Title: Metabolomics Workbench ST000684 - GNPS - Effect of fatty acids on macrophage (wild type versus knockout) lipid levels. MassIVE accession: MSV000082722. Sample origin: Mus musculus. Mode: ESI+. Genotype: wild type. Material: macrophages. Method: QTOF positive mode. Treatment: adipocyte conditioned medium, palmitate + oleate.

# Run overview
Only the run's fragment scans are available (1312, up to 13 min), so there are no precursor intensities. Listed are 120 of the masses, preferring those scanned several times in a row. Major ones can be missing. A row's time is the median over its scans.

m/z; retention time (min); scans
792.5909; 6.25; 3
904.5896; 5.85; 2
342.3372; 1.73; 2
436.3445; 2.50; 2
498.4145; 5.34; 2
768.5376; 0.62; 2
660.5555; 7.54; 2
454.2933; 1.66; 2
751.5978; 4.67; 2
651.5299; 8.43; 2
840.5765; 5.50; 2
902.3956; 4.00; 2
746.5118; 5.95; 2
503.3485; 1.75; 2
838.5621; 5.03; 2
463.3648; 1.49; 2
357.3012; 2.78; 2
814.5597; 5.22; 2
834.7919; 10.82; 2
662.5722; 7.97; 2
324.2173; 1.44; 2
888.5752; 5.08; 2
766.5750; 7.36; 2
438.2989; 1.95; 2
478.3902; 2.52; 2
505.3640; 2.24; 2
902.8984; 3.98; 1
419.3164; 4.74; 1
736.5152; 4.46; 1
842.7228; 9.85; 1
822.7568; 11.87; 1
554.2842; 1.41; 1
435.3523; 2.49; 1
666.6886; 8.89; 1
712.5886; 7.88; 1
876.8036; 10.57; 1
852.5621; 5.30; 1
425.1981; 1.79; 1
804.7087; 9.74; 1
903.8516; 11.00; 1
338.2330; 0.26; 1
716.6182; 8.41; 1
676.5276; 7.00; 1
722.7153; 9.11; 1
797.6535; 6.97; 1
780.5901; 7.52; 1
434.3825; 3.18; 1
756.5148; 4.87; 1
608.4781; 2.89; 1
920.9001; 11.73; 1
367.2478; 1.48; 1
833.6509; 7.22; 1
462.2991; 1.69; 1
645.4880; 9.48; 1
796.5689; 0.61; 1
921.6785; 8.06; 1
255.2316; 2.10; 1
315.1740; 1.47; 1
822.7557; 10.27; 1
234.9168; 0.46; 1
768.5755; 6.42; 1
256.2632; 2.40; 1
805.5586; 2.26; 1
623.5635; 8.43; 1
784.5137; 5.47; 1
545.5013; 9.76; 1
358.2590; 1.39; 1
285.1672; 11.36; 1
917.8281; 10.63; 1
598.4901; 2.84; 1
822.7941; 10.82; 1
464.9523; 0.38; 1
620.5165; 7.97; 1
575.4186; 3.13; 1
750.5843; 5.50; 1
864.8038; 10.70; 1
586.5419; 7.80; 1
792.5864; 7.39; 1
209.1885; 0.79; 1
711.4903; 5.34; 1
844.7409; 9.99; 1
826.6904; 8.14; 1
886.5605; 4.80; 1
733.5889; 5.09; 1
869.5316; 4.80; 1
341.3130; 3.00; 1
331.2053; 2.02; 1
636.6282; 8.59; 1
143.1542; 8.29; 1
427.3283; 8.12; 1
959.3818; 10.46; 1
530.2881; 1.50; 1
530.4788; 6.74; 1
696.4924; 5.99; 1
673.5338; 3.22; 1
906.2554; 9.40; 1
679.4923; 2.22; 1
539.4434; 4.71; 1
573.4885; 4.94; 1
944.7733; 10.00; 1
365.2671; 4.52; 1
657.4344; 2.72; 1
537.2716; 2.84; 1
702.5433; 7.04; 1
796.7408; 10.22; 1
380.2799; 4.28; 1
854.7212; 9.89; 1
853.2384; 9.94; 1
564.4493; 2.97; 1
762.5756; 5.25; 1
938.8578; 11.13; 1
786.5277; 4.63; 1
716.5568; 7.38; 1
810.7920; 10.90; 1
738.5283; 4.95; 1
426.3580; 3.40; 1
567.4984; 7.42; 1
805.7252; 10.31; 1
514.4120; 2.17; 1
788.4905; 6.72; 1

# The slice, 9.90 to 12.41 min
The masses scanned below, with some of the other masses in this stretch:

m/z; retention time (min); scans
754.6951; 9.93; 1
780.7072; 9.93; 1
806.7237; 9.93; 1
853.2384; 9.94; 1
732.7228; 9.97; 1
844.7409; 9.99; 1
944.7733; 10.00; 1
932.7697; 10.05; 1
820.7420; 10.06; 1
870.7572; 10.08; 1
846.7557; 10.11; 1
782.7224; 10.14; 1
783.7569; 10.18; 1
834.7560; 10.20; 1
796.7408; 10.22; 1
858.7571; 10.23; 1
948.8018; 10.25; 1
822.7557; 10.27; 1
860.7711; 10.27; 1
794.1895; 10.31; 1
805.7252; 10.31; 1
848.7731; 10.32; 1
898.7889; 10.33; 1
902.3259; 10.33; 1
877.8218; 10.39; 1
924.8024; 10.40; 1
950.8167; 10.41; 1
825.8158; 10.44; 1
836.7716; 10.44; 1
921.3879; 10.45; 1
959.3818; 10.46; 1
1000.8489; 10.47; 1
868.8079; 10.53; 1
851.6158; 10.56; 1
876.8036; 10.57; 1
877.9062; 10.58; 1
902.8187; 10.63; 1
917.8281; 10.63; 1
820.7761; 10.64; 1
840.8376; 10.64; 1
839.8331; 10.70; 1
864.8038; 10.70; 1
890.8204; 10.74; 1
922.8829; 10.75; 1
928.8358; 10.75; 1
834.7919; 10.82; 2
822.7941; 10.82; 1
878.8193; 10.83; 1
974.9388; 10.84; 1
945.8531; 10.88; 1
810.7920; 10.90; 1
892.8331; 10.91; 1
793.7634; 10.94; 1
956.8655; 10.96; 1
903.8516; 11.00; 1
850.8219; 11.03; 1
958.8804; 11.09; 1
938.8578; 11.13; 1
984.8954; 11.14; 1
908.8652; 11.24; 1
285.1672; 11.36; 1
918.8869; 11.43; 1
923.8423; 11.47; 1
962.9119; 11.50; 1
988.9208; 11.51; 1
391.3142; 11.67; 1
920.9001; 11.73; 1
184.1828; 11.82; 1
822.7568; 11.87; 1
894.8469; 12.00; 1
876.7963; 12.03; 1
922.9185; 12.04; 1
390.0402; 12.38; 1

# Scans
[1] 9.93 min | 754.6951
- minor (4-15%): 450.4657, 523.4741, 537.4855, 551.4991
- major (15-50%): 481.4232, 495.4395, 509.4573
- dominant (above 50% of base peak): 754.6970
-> Level 3: TG 43:0 | C46H88O6 | [M+NH4]+.
Peak assignments: 450.4657 C30H60NO+; 481.4232 C30H57O4+; 495.4395 C31H59O4+; 509.4573 C32H61O4+; 523.4741 C33H63O4+; 537.4855 C34H65O4+; 754.6970 precursor

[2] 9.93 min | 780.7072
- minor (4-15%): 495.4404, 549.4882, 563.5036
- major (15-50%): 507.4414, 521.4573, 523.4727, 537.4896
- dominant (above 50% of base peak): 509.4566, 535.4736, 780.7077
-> Level 3: TG 45:1 | C48H90O6 | [M+NH4]+. Only the total of carbons and double bonds is known.
Peak assignments: 495.4404 C31H59O4+; 507.4414 C32H59O4+; 509.4566 C32H61O4+; 521.4573 C33H61O4+; 523.4727 C33H63O4+; 535.4736 C34H63O4+; 537.4896 C34H65O4+; 549.4882 C35H65O4+; 563.5036 C36H67O4+; 780.7077 precursor

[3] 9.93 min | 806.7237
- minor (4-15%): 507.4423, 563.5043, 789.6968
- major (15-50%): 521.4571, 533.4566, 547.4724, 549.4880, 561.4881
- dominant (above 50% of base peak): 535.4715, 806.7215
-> [M+NH4]+ of TG 47:2, C50H92O6 (rule-based lipid annotation).
Peak assignments: 507.4423 C32H59O4+; 521.4571 C33H61O4+; 533.4566 C34H61O4+; 535.4715 C34H63O4+; 547.4724 C35H63O4+; 549.4880 C35H65O4+; 561.4881 C36H65O4+; 563.5043 C36H67O4+; 789.6968 C50H93O6+ (loss of NH3); 806.7215 precursor

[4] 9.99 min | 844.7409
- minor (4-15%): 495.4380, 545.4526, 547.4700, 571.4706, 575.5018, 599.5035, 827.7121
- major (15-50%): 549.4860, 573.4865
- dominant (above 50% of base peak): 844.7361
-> [M+NH4]+ of TG 50:4, C53H94O6 (rule-based lipid annotation).
Peak assignments: 495.4380 C31H59O4+; 545.4526 C35H61O4+; 547.4700 C35H63O4+; 549.4860 C35H65O4+; 571.4706 C37H63O4+; 573.4865 C37H65O4+; 575.5018 C37H67O4+; 599.5035 C39H67O4+; 827.7121 C53H95O6+ (loss of NH3); 844.7361 precursor

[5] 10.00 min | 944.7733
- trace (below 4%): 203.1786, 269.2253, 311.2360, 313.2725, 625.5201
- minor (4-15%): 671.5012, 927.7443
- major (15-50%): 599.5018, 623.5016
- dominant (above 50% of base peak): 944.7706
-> Level 3: TG 58:10 | C61H98O6 | [M+NH4]+.
Peak assignments: 203.1786 C15H23+; 269.2253 C20H29+; 311.2360 C22H31O+; 313.2725 C19H37O3+; 599.5018 C39H67O4+; 623.5016 C41H67O4+; 625.5201 C41H69O4+; 671.5012 C45H67O4+; 927.7443 C61H99O6+ (loss of NH3); 944.7706 precursor

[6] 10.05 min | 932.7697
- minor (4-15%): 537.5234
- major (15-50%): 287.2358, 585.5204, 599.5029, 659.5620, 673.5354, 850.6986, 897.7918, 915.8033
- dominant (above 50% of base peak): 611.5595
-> Ion formula probably C60H102NO6+.
Peak assignments: 287.2358 C20H31O+; 537.5234 C35H69O3+; 585.5204 C39H69O3+; 599.5029 C39H67O4+; 611.5595 C38H75O5+; 659.5620 C42H75O5+; 673.5354 C42H73O6+; 850.6986 C55H94O6+•

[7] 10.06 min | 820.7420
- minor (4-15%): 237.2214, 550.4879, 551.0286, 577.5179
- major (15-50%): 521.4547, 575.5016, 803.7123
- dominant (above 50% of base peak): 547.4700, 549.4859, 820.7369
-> Lipid: TG 48:2 (C51H94O6, [M+NH4]+).
Peak assignments: 237.2214 C16H29O+; 521.4547 C33H61O4+; 547.4700 C35H63O4+; 549.4859 C35H65O4+; 575.5016 C37H67O4+; 577.5179 C37H69O4+; 803.7123 C51H95O6+ (loss of NH3); 820.7369 precursor

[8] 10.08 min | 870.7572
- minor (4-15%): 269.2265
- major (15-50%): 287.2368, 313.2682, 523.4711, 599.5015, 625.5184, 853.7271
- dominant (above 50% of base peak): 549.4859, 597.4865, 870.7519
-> Lipid: TG 52:5 (C55H96O6, [M+NH4]+).
Peak assignments: 269.2265 C20H29+; 287.2368 C20H31O+; 523.4711 C33H63O4+; 549.4859 C35H65O4+; 597.4865 C39H65O4+; 599.5015 C39H67O4+; 625.5184 C41H69O4+; 853.7271 C55H97O6+ (loss of NH3); 870.7519 precursor

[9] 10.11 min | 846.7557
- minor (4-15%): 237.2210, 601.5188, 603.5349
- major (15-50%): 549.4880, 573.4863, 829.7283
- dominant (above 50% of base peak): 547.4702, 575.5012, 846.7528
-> [M+NH4]+ of TG 50:3, C53H96O6 (rule-based lipid annotation).
Peak assignments: 237.2210 C16H29O+; 547.4702 C35H63O4+; 549.4880 C35H65O4+; 573.4863 C37H65O4+; 575.5012 C37H67O4+; 601.5188 C39H69O4+; 603.5349 C39H71O4+; 829.7283 C53H97O6+ (loss of NH3); 846.7528 precursor

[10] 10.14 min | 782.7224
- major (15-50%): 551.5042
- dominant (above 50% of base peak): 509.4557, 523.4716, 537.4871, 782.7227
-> Lipid: TG 45:0 (C48H92O6, [M+NH4]+). Sum composition; the individual chains are not resolved.
Peak assignments: 509.4557 C32H61O4+; 523.4716 C33H63O4+; 537.4871 C34H65O4+; 551.5042 C35H67O4+; 782.7227 precursor

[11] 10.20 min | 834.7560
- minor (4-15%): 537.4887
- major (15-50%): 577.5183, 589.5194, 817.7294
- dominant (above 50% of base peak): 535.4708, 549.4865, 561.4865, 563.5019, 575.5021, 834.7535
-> [M+NH4]+ of TG 49:2, C52H96O6 (rule-based lipid annotation).
Peak assignments: 535.4708 C34H63O4+; 537.4887 C34H65O4+; 549.4865 C35H65O4+; 561.4865 C36H65O4+; 563.5019 C36H67O4+; 575.5021 C37H67O4+; 577.5183 C37H69O4+; 589.5194 C38H69O4+; 817.7294 C52H97O6+ (loss of NH3); 834.7535 precursor

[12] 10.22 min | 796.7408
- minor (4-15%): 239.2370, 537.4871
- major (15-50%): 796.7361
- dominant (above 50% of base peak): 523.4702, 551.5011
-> Lipid: TG 46:0 (C49H94O6, [M+NH4]+). Sum composition; the individual chains are not resolved.
Peak assignments: 239.2370 C16H31O+; 523.4702 C33H63O4+; 537.4871 C34H65O4+; 551.5011 C35H67O4+; 796.7361 precursor

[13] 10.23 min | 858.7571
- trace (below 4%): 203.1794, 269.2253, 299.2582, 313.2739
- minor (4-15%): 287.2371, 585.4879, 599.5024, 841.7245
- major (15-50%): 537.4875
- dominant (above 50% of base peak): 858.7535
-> Lipid: TG 51:4 (C54H96O6, [M+NH4]+).
Peak assignments: 203.1794 C15H23+; 269.2253 C20H29+; 287.2371 C20H31O+; 299.2582 C18H35O3+; 313.2739 C19H37O3+; 537.4875 C34H65O4+; 585.4879 C38H65O4+; 599.5024 C39H67O4+; 841.7245 C54H97O6+ (loss of NH3); 858.7535 precursor

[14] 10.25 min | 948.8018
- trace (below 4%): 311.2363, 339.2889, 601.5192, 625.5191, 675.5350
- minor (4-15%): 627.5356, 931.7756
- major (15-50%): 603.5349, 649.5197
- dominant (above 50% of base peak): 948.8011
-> [M+NH4]+ of TG 58:8, C61H102O6 (rule-based lipid annotation). Sum composition; the individual chains are not resolved.
Peak assignments: 311.2363 C22H31O+; 339.2889 C21H39O3+; 601.5192 C39H69O4+; 603.5349 C39H71O4+; 625.5191 C41H69O4+; 627.5356 C41H71O4+; 649.5197 C43H69O4+; 675.5350 C45H71O4+; 931.7756 C61H103O6+ (loss of NH3); 948.8011 precursor

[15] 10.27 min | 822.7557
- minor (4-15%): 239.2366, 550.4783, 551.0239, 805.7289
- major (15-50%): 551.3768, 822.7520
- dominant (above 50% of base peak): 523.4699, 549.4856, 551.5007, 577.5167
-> [M+NH4]+ of TG 48:1, C51H96O6 (rule-based lipid annotation).
Peak assignments: 239.2366 C16H31O+; 523.4699 C33H63O4+; 549.4856 C35H65O4+; 551.5007 C35H67O4+; 577.5167 C37H69O4+; 805.7289 C51H97O6+ (loss of NH3); 822.7520 precursor

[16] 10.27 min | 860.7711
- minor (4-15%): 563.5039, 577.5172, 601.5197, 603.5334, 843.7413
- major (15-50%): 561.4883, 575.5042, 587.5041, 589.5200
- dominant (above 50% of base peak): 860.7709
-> [M+NH4]+ of TG 51:3, C54H98O6 (rule-based lipid annotation).
Peak assignments: 561.4883 C36H65O4+; 563.5039 C36H67O4+; 575.5042 C37H67O4+; 577.5172 C37H69O4+; 587.5041 C38H67O4+; 589.5200 C38H69O4+; 601.5197 C39H69O4+; 603.5334 C39H71O4+; 843.7413 C54H99O6+ (loss of NH3); 860.7709 precursor

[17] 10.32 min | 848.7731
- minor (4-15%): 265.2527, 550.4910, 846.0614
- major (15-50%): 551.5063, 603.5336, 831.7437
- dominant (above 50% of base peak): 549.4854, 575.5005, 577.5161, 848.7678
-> [M+NH4]+ of TG 50:2, C53H98O6 (rule-based lipid annotation).
Peak assignments: 265.2527 C18H33O+; 549.4854 C35H65O4+; 551.5063 C35H67O4+; 575.5005 C37H67O4+; 577.5161 C37H69O4+; 603.5336 C39H71O4+; 831.7437 C53H99O6+ (loss of NH3); 848.7678 precursor

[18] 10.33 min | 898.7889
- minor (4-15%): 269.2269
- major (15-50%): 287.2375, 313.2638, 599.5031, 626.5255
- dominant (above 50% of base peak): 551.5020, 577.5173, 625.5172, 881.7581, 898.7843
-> triacylglycerol; TG 54:5; C57H100O6; [M+NH4]+.
Peak assignments: 269.2269 C20H29+; 287.2375 C20H31O+; 551.5020 C35H67O4+; 577.5173 C37H69O4+; 599.5031 C39H67O4+; 625.5172 C41H69O4+; 626.5255 C41H70O4+•; 881.7581 C57H101O6+ (loss of NH3); 898.7843 precursor

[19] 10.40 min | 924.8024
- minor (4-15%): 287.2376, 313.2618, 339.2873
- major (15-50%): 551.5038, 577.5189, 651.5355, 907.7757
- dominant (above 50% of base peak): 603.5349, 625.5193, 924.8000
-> Lipid: TG 56:6 (C59H102O6, [M+NH4]+).
Peak assignments: 287.2376 C20H31O+; 339.2873 C21H39O3+; 551.5038 C35H67O4+; 577.5189 C37H69O4+; 603.5349 C39H71O4+; 625.5193 C41H69O4+; 651.5355 C43H71O4+; 907.7757 C59H103O6+ (loss of NH3); 924.8000 precursor

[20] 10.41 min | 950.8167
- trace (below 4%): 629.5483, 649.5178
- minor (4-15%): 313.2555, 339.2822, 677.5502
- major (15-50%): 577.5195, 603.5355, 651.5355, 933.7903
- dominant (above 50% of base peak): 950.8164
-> Level 3: TG 58:7 | C61H104O6 | [M+NH4]+.
Peak assignments: 577.5195 C37H69O4+; 603.5355 C39H71O4+; 629.5483 C41H73O4+; 649.5178 C43H69O4+; 651.5355 C43H71O4+; 677.5502 C45H73O4+; 933.7903 C61H105O6+ (loss of NH3); 950.8164 precursor

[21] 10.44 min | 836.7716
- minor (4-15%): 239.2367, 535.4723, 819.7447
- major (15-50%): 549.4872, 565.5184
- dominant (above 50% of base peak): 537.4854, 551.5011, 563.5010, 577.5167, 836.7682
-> Level 3: TG 49:1 | C52H98O6 | [M+NH4]+.
Peak assignments: 239.2367 C16H31O+; 535.4723 C34H63O4+; 537.4854 C34H65O4+; 549.4872 C35H65O4+; 551.5011 C35H67O4+; 563.5010 C36H67O4+; 565.5184 C36H69O4+; 577.5167 C37H69O4+; 819.7447 C52H99O6+ (loss of NH3); 836.7682 precursor

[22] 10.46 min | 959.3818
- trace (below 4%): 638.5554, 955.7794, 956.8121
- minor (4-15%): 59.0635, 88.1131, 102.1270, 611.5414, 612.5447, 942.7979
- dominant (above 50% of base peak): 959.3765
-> Low-mass fragments fit 102.1270 C6H16N+, 88.1131 C5H14N+. No formula scored well. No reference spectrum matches.

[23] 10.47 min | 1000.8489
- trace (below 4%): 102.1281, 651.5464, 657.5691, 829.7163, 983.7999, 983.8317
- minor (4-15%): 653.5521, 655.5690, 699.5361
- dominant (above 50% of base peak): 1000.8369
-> Ion formula probably C60H115NNaO8+. This ion alone may not settle the call.
Peak assignments: 102.1281 C6H16N+; 651.5464 C39H73NO6+•; 653.5521 C41H74NaO4+; 657.5691 C39H77O7+

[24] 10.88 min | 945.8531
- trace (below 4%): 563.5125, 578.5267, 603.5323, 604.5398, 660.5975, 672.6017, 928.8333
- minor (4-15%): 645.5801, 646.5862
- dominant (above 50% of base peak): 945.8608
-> Ion formula probably C59H113N2O6+. This ion alone may not settle the call.
Peak assignments: 563.5125 C35H67N2O3+; 928.8333 C59H110NO6+ (loss of NH3); 945.8608 precursor

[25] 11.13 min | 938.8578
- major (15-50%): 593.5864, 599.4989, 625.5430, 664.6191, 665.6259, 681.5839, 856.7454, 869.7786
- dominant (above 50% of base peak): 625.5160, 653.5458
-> Ion formula probably C61H112NO5+. This scan alone may not settle the call.
Peak assignments: 593.5864 C39H77O3+; 625.5160 C41H69O4+; 625.5430 C41H71NO3+•; 653.5458 C43H73O4+; 664.6191 C42H82NO4+; 665.6259 C46H81O2+; 681.5839 C45H77O4+; 869.7786 C56H103NO5+•

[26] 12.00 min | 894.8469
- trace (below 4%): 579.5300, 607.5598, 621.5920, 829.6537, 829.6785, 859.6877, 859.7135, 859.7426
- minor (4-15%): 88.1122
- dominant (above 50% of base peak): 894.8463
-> Ion formula probably C56H112NO6+.

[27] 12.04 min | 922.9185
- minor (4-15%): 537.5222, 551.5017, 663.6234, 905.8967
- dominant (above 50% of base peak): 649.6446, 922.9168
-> Ion formula probably C59H120NO5+.
Peak assignments: 537.5222 C35H69O3+; 649.6446 C43H85O3+; 922.9168 precursor

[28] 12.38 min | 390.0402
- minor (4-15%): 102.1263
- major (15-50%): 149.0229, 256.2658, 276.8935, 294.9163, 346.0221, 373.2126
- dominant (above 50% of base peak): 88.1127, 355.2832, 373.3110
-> Low-mass fragments fit 88.1127 C5H14N+. No formula scored well. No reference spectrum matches.

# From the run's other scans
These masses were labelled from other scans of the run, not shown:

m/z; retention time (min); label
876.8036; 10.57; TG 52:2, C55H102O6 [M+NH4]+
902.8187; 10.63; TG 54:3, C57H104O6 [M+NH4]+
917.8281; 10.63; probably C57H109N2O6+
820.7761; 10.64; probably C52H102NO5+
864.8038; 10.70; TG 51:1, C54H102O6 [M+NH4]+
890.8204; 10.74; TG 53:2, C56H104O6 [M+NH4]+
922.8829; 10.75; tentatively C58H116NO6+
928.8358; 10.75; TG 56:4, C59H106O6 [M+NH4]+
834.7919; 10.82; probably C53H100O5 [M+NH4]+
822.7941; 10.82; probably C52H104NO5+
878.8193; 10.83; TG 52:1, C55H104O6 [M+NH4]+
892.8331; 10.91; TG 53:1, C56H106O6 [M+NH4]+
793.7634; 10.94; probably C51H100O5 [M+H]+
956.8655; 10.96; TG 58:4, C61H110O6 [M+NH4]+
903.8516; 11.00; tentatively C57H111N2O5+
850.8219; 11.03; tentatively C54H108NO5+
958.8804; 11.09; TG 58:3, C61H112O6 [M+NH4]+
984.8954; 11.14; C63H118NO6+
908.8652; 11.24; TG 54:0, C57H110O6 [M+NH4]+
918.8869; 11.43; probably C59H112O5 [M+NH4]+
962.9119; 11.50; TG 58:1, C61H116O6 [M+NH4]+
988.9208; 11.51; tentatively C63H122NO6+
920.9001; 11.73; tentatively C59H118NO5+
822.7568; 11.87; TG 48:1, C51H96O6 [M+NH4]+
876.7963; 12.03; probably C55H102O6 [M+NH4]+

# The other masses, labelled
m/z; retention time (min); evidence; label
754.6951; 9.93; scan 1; TG 43:0, C46H88O6 [M+NH4]+
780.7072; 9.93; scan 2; TG 45:1, C48H90O6 [M+NH4]+
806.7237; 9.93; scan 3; TG 47:2, C50H92O6 [M+NH4]+
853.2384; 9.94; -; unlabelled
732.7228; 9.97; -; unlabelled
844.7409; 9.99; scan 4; TG 50:4, C53H94O6 [M+NH4]+
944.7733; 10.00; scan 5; TG 58:10, C61H98O6 [M+NH4]+
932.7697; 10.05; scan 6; tentatively C60H102NO6+
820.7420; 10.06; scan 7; TG 48:2, C51H94O6 [M+NH4]+
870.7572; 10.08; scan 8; TG 52:5, C55H96O6 [M+NH4]+
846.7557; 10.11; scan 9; TG 50:3, C53H96O6 [M+NH4]+
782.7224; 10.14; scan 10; TG 45:0, C48H92O6 [M+NH4]+
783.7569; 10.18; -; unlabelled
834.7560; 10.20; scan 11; TG 49:2, C52H96O6 [M+NH4]+
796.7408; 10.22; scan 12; TG 46:0, C49H94O6 [M+NH4]+
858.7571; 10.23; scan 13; TG 51:4, C54H96O6 [M+NH4]+
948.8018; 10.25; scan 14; TG 58:8, C61H102O6 [M+NH4]+
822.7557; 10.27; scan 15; TG 48:1, C51H96O6 [M+NH4]+
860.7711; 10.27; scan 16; TG 51:3, C54H98O6 [M+NH4]+
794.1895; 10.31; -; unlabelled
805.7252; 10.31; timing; probably [M+H]+ of the molecule that gives 822.7557 (TG 48:1)
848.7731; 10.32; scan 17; TG 50:2, C53H98O6 [M+NH4]+
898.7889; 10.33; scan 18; TG 54:5, C57H100O6 [M+NH4]+
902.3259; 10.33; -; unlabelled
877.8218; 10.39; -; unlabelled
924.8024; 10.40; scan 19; TG 56:6, C59H102O6 [M+NH4]+
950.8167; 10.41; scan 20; TG 58:7, C61H104O6 [M+NH4]+
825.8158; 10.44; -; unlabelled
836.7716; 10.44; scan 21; TG 49:1, C52H98O6 [M+NH4]+
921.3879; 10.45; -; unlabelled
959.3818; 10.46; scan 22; unlabelled
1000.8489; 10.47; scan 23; tentatively C60H115NNaO8+
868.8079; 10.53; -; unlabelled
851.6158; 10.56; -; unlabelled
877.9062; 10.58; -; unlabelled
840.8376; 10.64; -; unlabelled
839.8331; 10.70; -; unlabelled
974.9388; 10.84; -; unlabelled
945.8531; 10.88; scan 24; tentatively C59H113N2O6+
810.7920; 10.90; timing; probably [M+NH4]+ of the molecule that gives 793.7634 (C51H100O5)
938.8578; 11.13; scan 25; tentatively C61H112NO5+
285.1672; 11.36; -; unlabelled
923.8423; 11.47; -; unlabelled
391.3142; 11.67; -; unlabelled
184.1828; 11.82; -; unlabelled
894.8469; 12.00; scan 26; tentatively C56H112NO6+
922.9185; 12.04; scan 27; tentatively C59H120NO5+
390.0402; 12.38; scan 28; unlabelled

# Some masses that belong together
- At 10.27 min, 2 masses probably come from one molecule, TG 48:1 (C51H96O6): 822.7557 [M+NH4]+ and 805.7252 [M+H]+.
- At 10.94 min, 2 masses probably come from one molecule, C51H100O5: 793.7634 [M+H]+ and 810.7920 [M+NH4]+.